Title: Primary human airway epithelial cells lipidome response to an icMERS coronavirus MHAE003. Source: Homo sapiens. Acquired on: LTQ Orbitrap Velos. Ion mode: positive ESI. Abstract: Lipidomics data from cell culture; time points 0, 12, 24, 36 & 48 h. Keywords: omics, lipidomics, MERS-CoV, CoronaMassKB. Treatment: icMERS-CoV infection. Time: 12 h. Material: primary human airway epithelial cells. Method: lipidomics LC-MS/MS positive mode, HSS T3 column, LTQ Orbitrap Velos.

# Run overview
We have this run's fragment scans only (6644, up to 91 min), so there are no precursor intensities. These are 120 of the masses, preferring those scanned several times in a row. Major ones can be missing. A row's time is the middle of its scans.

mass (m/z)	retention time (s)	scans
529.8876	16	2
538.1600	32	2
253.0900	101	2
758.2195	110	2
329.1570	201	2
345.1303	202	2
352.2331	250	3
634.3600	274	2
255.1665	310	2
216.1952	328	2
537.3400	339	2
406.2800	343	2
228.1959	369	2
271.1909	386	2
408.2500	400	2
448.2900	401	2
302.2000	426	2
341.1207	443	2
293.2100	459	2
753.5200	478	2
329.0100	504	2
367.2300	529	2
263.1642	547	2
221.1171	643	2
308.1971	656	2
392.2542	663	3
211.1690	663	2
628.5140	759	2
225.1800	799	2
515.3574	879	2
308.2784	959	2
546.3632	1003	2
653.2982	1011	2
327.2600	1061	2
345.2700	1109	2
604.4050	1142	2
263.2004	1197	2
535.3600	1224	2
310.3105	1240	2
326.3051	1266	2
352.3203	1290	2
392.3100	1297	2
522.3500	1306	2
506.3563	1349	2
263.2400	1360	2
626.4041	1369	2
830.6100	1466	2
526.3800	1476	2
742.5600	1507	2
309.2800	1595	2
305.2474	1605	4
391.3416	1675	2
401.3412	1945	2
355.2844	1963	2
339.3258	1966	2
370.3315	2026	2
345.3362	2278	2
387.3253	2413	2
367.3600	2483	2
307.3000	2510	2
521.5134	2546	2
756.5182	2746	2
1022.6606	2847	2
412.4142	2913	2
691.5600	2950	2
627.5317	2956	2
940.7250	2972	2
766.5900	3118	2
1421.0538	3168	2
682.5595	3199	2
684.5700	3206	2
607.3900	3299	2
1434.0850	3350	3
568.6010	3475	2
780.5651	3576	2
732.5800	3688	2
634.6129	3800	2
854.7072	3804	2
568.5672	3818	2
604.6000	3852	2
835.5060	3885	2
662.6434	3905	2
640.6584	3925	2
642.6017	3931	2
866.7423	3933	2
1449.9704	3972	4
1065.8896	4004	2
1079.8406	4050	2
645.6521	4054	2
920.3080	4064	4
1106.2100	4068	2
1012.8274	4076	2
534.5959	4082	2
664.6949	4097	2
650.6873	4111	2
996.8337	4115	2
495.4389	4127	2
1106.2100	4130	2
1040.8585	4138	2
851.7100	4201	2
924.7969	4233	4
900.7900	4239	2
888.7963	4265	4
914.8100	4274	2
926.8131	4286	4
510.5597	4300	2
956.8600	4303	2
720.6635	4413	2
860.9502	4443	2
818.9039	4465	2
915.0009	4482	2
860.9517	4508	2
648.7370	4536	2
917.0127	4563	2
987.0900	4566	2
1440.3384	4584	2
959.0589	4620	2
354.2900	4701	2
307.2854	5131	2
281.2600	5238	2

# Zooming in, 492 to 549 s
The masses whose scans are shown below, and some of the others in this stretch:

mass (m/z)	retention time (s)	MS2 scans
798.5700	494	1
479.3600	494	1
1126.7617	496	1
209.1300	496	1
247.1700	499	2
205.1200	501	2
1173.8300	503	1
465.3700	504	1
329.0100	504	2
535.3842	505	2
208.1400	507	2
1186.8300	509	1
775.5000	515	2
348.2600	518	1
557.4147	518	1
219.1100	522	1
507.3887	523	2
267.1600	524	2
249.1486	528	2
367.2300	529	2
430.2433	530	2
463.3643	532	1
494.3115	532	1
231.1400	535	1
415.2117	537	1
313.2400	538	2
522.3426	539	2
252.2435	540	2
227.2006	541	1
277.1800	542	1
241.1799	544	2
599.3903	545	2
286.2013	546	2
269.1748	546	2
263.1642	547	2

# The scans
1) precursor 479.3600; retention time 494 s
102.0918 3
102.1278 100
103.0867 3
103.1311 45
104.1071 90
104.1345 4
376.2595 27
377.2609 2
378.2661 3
Small ions: 104.1071 C5H14NO+, 102.1278 C6H16N+. Possible markers: 104.1071 (choline). Formula: undetermined. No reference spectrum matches.

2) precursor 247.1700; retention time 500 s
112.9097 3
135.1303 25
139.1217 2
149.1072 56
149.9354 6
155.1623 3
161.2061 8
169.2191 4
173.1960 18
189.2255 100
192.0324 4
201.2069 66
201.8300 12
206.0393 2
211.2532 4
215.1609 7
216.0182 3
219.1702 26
The ion is C16H23O2+. A better scan would help confirm this.

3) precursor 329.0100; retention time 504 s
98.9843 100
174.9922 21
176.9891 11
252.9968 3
Candidate ion formulas, none certain: C11H10ClN4O4S+ 0.23. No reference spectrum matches.

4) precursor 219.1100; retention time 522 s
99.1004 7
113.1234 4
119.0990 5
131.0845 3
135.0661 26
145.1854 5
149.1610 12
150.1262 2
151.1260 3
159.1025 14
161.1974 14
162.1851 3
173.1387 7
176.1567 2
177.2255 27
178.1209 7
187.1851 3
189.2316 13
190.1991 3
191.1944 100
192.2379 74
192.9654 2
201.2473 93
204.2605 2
Small ions: 159.1025 C8H15O3+. Formula: undetermined. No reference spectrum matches.

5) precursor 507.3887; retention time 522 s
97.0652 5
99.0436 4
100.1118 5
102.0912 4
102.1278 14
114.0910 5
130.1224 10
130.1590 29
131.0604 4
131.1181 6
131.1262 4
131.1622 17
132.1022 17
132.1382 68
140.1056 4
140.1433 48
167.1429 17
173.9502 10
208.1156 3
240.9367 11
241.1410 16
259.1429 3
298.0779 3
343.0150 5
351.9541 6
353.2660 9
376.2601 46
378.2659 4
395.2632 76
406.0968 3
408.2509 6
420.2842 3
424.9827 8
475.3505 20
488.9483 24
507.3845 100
Small ions: 140.1433 C9H18N+, 132.1382 C7H18NO+, 132.1022 C6H14NO2+, 131.1181 C6H15N2O+, 130.1590 C8H20N+, 102.1278 C6H16N+, 100.1118 C6H14N+, 97.0652 C6H9O+. Formula: undetermined. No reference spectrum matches.

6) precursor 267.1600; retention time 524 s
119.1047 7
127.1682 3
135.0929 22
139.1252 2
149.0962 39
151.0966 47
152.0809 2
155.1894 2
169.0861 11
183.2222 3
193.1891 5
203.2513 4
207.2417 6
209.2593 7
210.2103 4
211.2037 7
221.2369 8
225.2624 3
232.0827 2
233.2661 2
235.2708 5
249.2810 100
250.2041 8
Tentative composition C15H23O4+. A better scan would help confirm this. Much of the strong signal is not assigned to this ion.

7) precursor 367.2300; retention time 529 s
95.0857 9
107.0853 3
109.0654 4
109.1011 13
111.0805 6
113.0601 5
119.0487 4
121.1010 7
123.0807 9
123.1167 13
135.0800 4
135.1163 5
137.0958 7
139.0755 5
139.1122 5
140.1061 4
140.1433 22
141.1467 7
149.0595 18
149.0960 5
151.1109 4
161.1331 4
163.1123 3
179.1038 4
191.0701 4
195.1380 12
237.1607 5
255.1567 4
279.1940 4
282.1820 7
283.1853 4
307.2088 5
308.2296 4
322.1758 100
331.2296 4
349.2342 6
Small ions: 140.1433 C9H18N+, 123.1167 C9H15+, 123.0807 C8H11O+, 121.1010 C9H13+, 109.1011 C8H13+, 95.0857 C7H11+. Formula: undetermined. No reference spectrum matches.

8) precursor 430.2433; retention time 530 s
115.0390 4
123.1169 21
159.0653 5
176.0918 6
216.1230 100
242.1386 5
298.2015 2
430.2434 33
[M+H]+ of C21H35NO8, probably COC(=O)CCC(=O)OCCN1C(C)(C)CC(OC(=O)CCC(=O)OC)CC1(C)C. (p = 0.76). Likely class: Carboxylic acids and derivatives.
Assigned peaks:
m/z 115.0390 C5H7O3+ from *C(=O)CCC(=O)OC
m/z 123.1169 C9H15+
m/z 159.0653 C7H11O4+ from *CCOC(=O)CCC(=O)OC
m/z 176.0918 C7H14NO4+
m/z 216.1230 C10H18NO4+
m/z 242.1386 C12H20NO4+
m/z 430.2434 C21H36NO8+ (precursor)
Chance of each structure for C21H35NO8 [M+H]+:
COC(=O)CCC(=O)OCCN1C(C)(C)CC(OC(=O)CCC(=O)OC)CC1(C)C: 0.76
not listed: 0.24

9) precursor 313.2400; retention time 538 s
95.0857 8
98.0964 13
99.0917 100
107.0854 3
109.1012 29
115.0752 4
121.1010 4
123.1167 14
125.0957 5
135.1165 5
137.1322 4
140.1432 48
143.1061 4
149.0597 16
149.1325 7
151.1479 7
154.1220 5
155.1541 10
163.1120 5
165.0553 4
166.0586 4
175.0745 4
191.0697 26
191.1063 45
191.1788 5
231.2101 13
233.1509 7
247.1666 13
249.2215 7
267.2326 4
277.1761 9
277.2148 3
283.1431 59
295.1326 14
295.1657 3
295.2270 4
Small ions: 155.1541 C9H19N2+, 151.1479 C11H19+, 149.1325 C11H17+, 140.1432 C9H18N+, 135.1165 C10H15+, 123.1167 C9H15+, 109.1012 C8H13+, 99.0917 C5H11N2+, 98.0964 C6H12N+, 95.0857 C7H11+. Formula: undetermined. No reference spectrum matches.

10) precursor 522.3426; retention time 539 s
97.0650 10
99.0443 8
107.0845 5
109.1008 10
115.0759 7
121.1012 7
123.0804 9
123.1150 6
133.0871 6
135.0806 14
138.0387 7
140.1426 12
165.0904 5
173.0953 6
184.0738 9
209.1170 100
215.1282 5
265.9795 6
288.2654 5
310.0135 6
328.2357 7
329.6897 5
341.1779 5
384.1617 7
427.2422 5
Small ions: 140.1426 C9H18N+, 135.0806 C9H11O+, 121.1012 C9H13+, 115.0759 C6H11O2+, 109.1008 C8H13+, 99.0443 C5H7O2+, 97.0650 C6H9O+. Formula: undetermined. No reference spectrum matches.

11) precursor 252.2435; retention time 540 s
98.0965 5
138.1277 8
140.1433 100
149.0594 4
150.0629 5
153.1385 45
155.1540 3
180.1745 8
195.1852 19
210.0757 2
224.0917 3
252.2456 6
C15H30N3+; most likely C15H29N3 as [M+H]+. No structure assigned. (p = 0.97).
Assigned peaks:
m/z 98.0965 C6H12N+
m/z 138.1277 C9H16N+
m/z 140.1433 C9H18N+
m/z 153.1385 C9H17N2+
m/z 180.1745 C12H22N+
m/z 195.1852 C12H23N2+
m/z 252.2456 C15H30N3+ (precursor)

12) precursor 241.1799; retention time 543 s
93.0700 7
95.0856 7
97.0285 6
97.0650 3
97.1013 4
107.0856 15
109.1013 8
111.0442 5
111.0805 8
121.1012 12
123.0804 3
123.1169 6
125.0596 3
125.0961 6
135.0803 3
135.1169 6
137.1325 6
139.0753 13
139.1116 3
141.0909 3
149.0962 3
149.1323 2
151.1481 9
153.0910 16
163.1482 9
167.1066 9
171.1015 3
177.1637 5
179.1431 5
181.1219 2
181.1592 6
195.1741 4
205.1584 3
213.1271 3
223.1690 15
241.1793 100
The ion is C14H25O3+. (p = 1.00).
Assigned peaks:
m/z 93.0700 C7H9+
m/z 95.0856 C7H11+
m/z 97.0285 C5H5O2+
m/z 97.0650 C6H9O+
m/z 97.1013 C7H13+
m/z 107.0856 C8H11+
m/z 109.1013 C8H13+
m/z 111.0442 C6H7O2+
m/z 111.0805 C7H11O+
m/z 121.1012 C9H13+
m/z 123.0804 C8H11O+
m/z 123.1169 C9H15+
m/z 125.0596 C7H9O2+
m/z 125.0961 C8H13O+
m/z 135.1169 C10H15+
m/z 137.1325 C10H17+
m/z 139.0753 C8H11O2+
m/z 139.1116 C9H15O+
m/z 141.0909 C8H13O2+
m/z 149.1323 C11H17+
m/z 151.1481 C11H19+
m/z 153.0910 C9H13O2+
m/z 163.1482 C12H19+
m/z 167.1066 C10H15O2+
m/z 171.1015 C9H15O3+
m/z 177.1637 C13H21+
m/z 179.1431 C12H19O+
m/z 181.1219 C11H17O2+
m/z 181.1592 C12H21O+
m/z 195.1741 C13H23O+
m/z 205.1584 C14H21O+
m/z 223.1690 C14H23O2+
m/z 241.1793 C14H25O3+ (precursor)

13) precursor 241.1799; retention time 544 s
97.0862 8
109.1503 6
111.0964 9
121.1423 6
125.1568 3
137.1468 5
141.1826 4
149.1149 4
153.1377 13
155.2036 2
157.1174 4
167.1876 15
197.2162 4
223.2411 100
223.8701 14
The ion is C14H25O3+. A better scan would help confirm this. Much of the strong signal is not assigned to this ion.

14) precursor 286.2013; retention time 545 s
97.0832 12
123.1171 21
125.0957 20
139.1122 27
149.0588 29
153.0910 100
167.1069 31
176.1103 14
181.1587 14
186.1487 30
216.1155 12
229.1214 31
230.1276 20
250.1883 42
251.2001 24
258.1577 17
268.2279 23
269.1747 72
The ion is C15H28NO4+. (p = 0.99).
Assigned peaks:
m/z 123.1171 C9H15+
m/z 125.0957 C8H13O+
m/z 139.1122 C9H15O+
m/z 149.0588 C9H9O2+
m/z 153.0910 C9H13O2+
m/z 167.1069 C10H15O2+
m/z 181.1587 C12H21O+
m/z 186.1487 C10H20NO2+
m/z 269.1747 C15H25O4+

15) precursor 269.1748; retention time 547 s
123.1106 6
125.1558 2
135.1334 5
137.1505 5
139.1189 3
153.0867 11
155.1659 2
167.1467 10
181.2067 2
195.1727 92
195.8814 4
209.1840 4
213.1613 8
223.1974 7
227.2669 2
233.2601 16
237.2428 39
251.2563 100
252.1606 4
The ion is C15H25O4+. A better scan would help confirm this. Much of the strong signal is not assigned to this ion.

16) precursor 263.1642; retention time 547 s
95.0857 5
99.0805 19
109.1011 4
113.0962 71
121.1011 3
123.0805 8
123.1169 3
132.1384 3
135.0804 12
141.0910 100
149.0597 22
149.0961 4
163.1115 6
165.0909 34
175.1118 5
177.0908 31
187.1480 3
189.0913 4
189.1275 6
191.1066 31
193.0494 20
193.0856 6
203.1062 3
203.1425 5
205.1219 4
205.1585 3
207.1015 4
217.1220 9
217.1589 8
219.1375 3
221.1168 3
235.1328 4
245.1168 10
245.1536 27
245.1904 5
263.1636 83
C16H23O3+; most likely C16H22O3 as [M+H]+. No structure assigned. (p = 0.95).
Assigned peaks:
m/z 95.0857 C7H11+
m/z 99.0805 C6H11O+
m/z 113.0962 C7H13O+
m/z 123.0805 C8H11O+
m/z 135.0804 C9H11O+
m/z 141.0910 C8H13O2+
m/z 149.0597 C9H9O2+
m/z 149.0961 C10H13O+
m/z 163.1115 C11H15O+
m/z 165.0909 C10H13O2+
m/z 175.1118 C12H15O+
m/z 177.0908 C11H13O2+
m/z 189.0913 C12H13O2+
m/z 189.1275 C13H17O+
m/z 191.1066 C12H15O2+
m/z 193.0856 C11H13O3+
m/z 203.1425 C14H19O+
m/z 217.1220 C14H17O2+
m/z 217.1589 C15H21O+
m/z 245.1536 C16H21O2+
m/z 263.1636 C16H23O3+ (precursor)

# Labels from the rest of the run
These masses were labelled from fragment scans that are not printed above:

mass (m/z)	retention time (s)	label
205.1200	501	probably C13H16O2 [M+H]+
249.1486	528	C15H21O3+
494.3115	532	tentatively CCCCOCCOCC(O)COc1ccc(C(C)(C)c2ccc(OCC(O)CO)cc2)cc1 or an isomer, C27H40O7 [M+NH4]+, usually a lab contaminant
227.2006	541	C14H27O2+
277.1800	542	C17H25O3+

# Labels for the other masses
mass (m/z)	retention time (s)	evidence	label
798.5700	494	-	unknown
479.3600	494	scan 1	unknown
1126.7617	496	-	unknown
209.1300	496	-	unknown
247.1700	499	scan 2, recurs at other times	probably C16H23O2+ (perhaps background, or a peak's tail)
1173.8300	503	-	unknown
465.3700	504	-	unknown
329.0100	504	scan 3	unknown
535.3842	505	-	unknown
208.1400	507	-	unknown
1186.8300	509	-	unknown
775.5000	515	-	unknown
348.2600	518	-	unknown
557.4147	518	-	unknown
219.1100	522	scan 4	unknown
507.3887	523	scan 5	unknown
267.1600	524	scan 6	tentatively C15H23O4+ (the spectrum may be mixed)
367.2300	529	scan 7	unknown
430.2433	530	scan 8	likely COC(=O)CCC(=O)OCCN1C(C)(C)CC(OC(=O)CCC(=O)OC)CC1(C)C, C21H35NO8 [M+H]+, usually a lab contaminant
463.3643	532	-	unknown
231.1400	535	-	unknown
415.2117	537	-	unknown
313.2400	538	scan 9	unknown
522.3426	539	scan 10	unknown
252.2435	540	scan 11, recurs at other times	probably C15H29N3 [M+H]+ (perhaps background, or a peak's tail)
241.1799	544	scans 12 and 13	C14H25O3+
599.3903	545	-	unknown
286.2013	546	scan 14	C15H28NO4+
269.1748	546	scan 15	probably C15H25O4+ (the spectrum may be mixed)
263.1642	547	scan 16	probably C16H22O3 [M+H]+